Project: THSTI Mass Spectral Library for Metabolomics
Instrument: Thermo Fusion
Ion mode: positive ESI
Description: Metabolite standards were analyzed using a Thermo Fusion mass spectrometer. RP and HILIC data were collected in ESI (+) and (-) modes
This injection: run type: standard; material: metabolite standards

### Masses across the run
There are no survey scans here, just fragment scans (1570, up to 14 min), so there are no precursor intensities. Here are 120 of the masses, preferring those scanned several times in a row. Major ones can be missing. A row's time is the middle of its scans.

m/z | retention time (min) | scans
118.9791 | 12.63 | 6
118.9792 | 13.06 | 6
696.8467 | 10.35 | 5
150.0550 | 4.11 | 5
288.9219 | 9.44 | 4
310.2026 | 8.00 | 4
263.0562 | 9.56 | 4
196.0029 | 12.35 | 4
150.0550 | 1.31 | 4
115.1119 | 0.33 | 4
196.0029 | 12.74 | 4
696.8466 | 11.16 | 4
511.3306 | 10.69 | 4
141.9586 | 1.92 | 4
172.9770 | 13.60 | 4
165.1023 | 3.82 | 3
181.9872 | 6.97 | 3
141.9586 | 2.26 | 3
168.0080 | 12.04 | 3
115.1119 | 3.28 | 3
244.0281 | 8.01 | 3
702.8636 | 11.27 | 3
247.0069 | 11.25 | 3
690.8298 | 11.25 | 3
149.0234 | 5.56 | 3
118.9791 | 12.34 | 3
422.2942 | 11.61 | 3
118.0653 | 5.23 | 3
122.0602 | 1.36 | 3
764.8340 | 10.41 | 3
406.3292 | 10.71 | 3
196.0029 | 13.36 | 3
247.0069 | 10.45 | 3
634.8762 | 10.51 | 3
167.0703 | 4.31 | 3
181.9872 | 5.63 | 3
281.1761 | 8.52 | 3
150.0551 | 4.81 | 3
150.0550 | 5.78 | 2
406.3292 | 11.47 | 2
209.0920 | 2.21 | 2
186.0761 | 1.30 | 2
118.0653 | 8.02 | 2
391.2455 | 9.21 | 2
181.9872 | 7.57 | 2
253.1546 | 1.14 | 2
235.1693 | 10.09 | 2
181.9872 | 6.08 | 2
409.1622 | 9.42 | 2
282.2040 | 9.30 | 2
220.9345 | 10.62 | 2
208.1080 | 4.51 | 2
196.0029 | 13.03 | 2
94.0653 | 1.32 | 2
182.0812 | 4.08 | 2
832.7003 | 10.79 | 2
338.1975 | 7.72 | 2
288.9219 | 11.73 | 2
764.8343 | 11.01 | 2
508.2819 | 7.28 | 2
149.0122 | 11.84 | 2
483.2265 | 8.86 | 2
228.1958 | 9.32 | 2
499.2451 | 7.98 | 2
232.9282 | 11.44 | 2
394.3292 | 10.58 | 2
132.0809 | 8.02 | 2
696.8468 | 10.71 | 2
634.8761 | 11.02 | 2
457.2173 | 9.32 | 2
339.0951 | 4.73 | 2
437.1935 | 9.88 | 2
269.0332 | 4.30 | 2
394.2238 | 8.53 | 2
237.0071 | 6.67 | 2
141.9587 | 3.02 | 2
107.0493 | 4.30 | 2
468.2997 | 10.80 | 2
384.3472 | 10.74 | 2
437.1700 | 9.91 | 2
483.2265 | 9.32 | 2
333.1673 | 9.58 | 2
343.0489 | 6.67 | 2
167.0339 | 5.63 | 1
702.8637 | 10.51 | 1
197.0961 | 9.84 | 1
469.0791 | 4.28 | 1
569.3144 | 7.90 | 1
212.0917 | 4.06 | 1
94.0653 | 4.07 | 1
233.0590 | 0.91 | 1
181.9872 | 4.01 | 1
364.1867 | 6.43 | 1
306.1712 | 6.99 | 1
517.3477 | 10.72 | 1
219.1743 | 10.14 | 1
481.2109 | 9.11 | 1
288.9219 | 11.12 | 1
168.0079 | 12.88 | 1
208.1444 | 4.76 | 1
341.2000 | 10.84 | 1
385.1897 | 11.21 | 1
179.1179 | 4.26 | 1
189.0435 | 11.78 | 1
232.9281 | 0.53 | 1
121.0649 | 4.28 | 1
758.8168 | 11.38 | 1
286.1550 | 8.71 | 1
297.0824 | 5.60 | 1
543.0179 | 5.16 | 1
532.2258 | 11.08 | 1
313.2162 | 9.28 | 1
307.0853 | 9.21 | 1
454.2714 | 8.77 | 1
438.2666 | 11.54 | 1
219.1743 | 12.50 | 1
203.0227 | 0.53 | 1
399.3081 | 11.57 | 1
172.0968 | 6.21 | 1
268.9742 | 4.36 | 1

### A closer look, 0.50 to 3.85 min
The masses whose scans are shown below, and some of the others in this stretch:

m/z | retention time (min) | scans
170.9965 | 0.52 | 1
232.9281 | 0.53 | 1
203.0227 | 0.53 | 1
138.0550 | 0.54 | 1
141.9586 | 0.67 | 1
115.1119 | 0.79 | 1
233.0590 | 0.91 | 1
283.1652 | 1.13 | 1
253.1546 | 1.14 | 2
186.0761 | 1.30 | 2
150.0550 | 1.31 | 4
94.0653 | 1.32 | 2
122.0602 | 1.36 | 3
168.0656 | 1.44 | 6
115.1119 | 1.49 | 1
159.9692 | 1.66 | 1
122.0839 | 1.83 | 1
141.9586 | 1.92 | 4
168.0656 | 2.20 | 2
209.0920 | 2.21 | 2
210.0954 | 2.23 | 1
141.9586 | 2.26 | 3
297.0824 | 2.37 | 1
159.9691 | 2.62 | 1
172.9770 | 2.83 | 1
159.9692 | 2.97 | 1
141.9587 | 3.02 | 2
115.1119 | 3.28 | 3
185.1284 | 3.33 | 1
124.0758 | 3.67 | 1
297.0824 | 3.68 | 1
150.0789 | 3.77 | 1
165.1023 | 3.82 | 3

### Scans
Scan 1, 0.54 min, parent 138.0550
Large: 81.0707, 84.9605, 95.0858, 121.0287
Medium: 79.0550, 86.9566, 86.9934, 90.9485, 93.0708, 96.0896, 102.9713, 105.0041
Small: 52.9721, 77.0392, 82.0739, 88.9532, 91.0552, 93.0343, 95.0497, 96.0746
Ion formula C7H8NO2+; adduct and structure open. Much of the strong signal is not assigned to this ion.

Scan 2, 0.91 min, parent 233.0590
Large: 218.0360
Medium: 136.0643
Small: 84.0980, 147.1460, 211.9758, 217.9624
Tentative formulas, best first: C11H10ClN4+ 0.17.

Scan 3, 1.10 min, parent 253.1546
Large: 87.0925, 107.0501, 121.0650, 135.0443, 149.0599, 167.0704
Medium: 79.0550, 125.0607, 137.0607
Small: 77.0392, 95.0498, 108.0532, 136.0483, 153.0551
[M+H]+ of C13H20N2O3; best candidate, uncertain: 4-[(1S)-2-hydroxy-1-piperazin-1-ylethyl]-2-methoxyphenol, COc1cc(C(CO)N2CCNCC2)ccc1O. Estimated probability 0.57.
Structure candidates for C13H20N2O3 [M+H]+, most likely first: 4-[(1S)-2-hydroxy-1-piperazin-1-ylethyl]-2-methoxyphenol, COc1cc(C(CO)N2CCNCC2)ccc1O 0.57 | 5-[(1S)-2-hydroxy-1-piperazin-1-ylethyl]-2-methoxyphenol, COc1ccc(C(CO)N2CCNCC2)cc1O 0.04 | other 0.39
Assigned peaks: 77.0392 = C6H5+ | 79.0550 = C6H7+ | 87.0925 = C4H11N2+ | 107.0501 = C7H7O+ | 121.0650 = C8H9O+ | 125.0607 = C7H9O2+ | 135.0443 = C8H7O2+ | 137.0607 = C8H9O2+ | 149.0599 = C9H9O2+ | 167.0704 = C9H11O3+ (C4H10N2 lost)

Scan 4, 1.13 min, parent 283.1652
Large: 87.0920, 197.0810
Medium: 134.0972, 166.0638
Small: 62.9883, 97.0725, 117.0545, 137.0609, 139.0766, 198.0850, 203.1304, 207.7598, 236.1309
Ion C14H23N2O4+, likely [M+H]+ of C14H22N2O4; structure open. Estimated probability 0.98.
Assigned peaks: 87.0920 = C4H11N2+ | 134.0972 = C9H12N+ | 166.0638 = C9H10O3+• | 197.0810 = C10H13O4+ (C4H10N2 lost)

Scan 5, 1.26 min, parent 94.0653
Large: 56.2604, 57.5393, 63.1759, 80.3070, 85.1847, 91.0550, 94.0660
Ion formula probably C6H8N+. May be an in-source fragment. Much of the strong signal is not assigned to this ion.

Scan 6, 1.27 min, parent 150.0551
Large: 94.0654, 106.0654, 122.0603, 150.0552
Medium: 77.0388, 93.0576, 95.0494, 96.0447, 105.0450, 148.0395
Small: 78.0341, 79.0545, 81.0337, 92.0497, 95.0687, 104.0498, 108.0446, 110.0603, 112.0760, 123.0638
Ion formula C8H8NO2+; adduct and structure open. Estimated probability 1.00.
Assigned peaks: 77.0388 = C6H5+ (C2H3NO2 lost) | 78.0341 = C5H4N+ (C3H4O2 lost) | 93.0576 = C6H7N+• | 94.0654 = C6H8N+ (C2O2 lost) | 95.0494 = C6H7O+ (C2HNO lost) | 96.0447 = C5H6NO+ (C3H2O lost) | 106.0654 = C7H8N+ (CO2 lost) | 122.0603 = C7H8NO+ (CO lost) | 150.0552 = precursor

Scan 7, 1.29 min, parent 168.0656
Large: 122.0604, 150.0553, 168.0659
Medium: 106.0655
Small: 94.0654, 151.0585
Ion formula C8H10NO3+; adduct and structure open. Estimated probability 1.00.
Assigned peaks: 106.0655 = C7H8N+ (CH2O3 lost) | 122.0604 = C7H8NO+ (CH2O2 lost) | 150.0553 = C8H8NO2+ (H2O lost) | 168.0659 = precursor

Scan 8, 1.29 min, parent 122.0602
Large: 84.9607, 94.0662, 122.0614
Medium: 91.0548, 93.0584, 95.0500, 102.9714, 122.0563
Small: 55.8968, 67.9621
Ion C7H8NO+, likely [M+H]+ of C7H7NO; structure open. Much of the strong signal is not assigned to this ion.

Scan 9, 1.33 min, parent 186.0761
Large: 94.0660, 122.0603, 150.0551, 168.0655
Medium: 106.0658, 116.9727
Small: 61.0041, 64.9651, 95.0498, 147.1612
Ion C8H12NO4+, likely [M+H]+ of C8H11NO4; structure open. Estimated probability 0.99.
Structure candidates for C8H11NO4 [M+H]+, most likely first: 2,4,5-tris(hydroxymethyl)pyridin-3-ol, OCc1cnc(CO)c(O)c1CO 0.08 | Cc1ncc(CO)c(C(O)O)c1O (in silico) 0.05 | other 0.87
Assigned peaks: 94.0660 = C6H8N+ (C2H4O4 lost) | 95.0498 = C6H7O+ (C2H5NO3 lost) | 106.0658 = C7H8N+ (CH4O4 lost) | 122.0603 = C7H8NO+ (CH2O2 + H2O lost) | 150.0551 = C8H8NO2+ (2 H2O lost) | 168.0655 = C8H10NO3+ (H2O lost)

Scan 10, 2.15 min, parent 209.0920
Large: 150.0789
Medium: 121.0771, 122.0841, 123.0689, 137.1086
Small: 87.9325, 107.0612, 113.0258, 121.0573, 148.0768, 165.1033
Ion C10H13N2O3+, likely [M+H]+ of C10H12N2O3; structure open. Estimated probability 0.87.
Assigned peaks: 121.0771 = C7H9N2+ (C3H4O3 lost) | 122.0841 = C7H10N2+• | 137.1086 = C8H13N2+ (C2O3 lost) | 150.0789 = C8H10N2O+•

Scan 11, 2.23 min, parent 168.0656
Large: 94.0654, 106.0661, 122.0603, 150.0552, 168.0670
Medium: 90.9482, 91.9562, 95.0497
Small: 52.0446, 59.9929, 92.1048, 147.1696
Ion C8H10NO3+, likely [M+H]+ of C8H9NO3; structure open. Estimated probability 0.95. Likely class: Pyridines and derivatives.
Structure candidates for C8H9NO3 [M+H]+, most likely first: Pyridoxal, Cc1ncc(CO)c(C=O)c1O 0.14 | other 0.86
Assigned peaks: 94.0654 = C6H8N+ (C2H2O3 lost) | 95.0497 = C6H7O+ (C2H3NO2 lost) | 106.0661 = C7H8N+ (CH2O3 lost) | 122.0603 = C7H8NO+ (CH2O2 lost) | 150.0552 = C8H8NO2+ (H2O lost) | 168.0670 = precursor

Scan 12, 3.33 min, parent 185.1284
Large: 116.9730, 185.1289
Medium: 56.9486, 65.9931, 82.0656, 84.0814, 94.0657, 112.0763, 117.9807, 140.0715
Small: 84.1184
Ion C9H17N2O2+, likely [M+H]+ of C9H16N2O2; structure open. Estimated probability 0.89.
Structure candidates for C9H16N2O2 [M+H]+, most likely first: CN(C)C(=O)C12CNCC1COC2 0.04 | N,N-dimethyl-2-oxo-2-piperidin-4-ylacetamide, CN(C)C(=O)C(=O)C1CCNCC1 0.03 | N-(2-oxopropyl)piperidine-4-carboxamide, CC(=O)CNC(=O)C1CCNCC1 0.03 | other 0.90
Assigned peaks: 82.0656 = C5H8N+ | 84.0814 = C5H10N+ | 94.0657 = C6H8N+ (C3H9NO2 lost) | 112.0763 = C6H10NO+ (C3H7NO lost) | 140.0715 = C7H10NO2+ (C2H7N lost) | 185.1289 = precursor

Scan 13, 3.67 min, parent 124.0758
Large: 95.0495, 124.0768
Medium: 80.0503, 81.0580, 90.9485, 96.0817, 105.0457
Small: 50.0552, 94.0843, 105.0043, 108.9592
Ion C7H10NO+, likely [M+H]+ of C7H9NO; structure open. Estimated probability 0.87.
Assigned peaks: 80.0503 = C5H6N+ (C2H4O lost) | 95.0495 = C6H7O+ (CH3N lost) | 96.0817 = C6H10N+ (CO lost) | 124.0768 = precursor

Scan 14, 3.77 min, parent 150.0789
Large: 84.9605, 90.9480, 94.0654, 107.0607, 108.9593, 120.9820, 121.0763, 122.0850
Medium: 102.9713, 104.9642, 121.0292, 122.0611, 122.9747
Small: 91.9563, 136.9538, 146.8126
Mass differences fit CO to 122.0850. Small ions: 121.0763 C7H9N2+, 107.0607 C6H7N2+, 94.0654 C6H8N+.

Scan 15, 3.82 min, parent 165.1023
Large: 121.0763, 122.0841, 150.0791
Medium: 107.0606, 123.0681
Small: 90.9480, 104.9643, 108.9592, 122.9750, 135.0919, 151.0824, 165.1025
Ion C9H13N2O+, likely [M+H]+ of C9H12N2O; structure open. Estimated probability 0.87.
Structure candidates for C9H12N2O [M+H]+, most likely first: N-[4-(dimethylamino)phenyl]formamide, CN(C)c1ccc(NC=O)cc1 0.24 | other 0.76
Assigned peaks: 107.0606 = C6H7N2+ (C3H6O lost) | 121.0763 = C7H9N2+ (C2H4O lost) | 122.0841 = C7H10N2+• | 123.0681 = C7H9NO+• | 150.0791 = C8H10N2O+• | 165.1025 = precursor

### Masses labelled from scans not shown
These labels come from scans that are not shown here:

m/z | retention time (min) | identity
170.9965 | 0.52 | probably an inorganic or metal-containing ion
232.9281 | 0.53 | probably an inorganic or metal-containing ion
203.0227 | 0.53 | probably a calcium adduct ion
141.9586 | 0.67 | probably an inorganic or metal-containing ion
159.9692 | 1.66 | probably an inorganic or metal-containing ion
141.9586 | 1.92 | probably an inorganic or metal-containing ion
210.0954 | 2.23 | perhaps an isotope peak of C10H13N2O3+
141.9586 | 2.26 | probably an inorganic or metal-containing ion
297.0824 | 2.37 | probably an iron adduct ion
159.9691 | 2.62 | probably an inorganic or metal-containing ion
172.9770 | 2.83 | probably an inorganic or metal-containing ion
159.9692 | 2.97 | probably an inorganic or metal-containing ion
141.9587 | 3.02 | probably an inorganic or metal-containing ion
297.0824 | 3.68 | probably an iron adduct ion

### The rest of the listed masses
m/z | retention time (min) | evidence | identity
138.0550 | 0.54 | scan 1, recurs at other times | probably C7H8NO2+ (the spectrum may be mixed) (perhaps background, or a peak's tail)
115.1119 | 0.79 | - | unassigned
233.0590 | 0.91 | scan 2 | unassigned
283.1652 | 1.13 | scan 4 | probably C14H22N2O4 [M+H]+
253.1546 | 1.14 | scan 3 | tentatively 4-[(1S)-2-hydroxy-1-piperazin-1-ylethyl]-2-methoxyphenol, C13H20N2O3 [M+H]+
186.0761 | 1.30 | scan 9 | probably C8H11NO4 [M+H]+
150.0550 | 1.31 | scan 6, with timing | probably [M+H-2H2O]+ of the molecule that gives 186.0761 (C8H11NO4)
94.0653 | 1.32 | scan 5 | tentatively C6H8N+ (the spectrum may be mixed)
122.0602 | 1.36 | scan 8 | probably C7H7NO [M+H]+ (the spectrum may be mixed)
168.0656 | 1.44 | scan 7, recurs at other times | C8H10NO3+ (perhaps background, or a peak's tail)
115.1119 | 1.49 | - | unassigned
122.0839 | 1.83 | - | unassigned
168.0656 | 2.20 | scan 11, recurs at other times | probably C8H9NO3 [M+H]+ (perhaps background, or a peak's tail)
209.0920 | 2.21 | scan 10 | probably C10H12N2O3 [M+H]+
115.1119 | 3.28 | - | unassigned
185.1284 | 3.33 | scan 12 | probably C9H16N2O2 [M+H]+
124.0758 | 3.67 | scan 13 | probably C7H9NO [M+H]+
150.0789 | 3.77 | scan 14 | unassigned
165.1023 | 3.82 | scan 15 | probably C9H12N2O [M+H]+

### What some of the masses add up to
- At 1.30 min, 2 masses probably come from one molecule, C8H11NO4: 186.0761 [M+H]+ and 150.0550 [M+H-2H2O]+.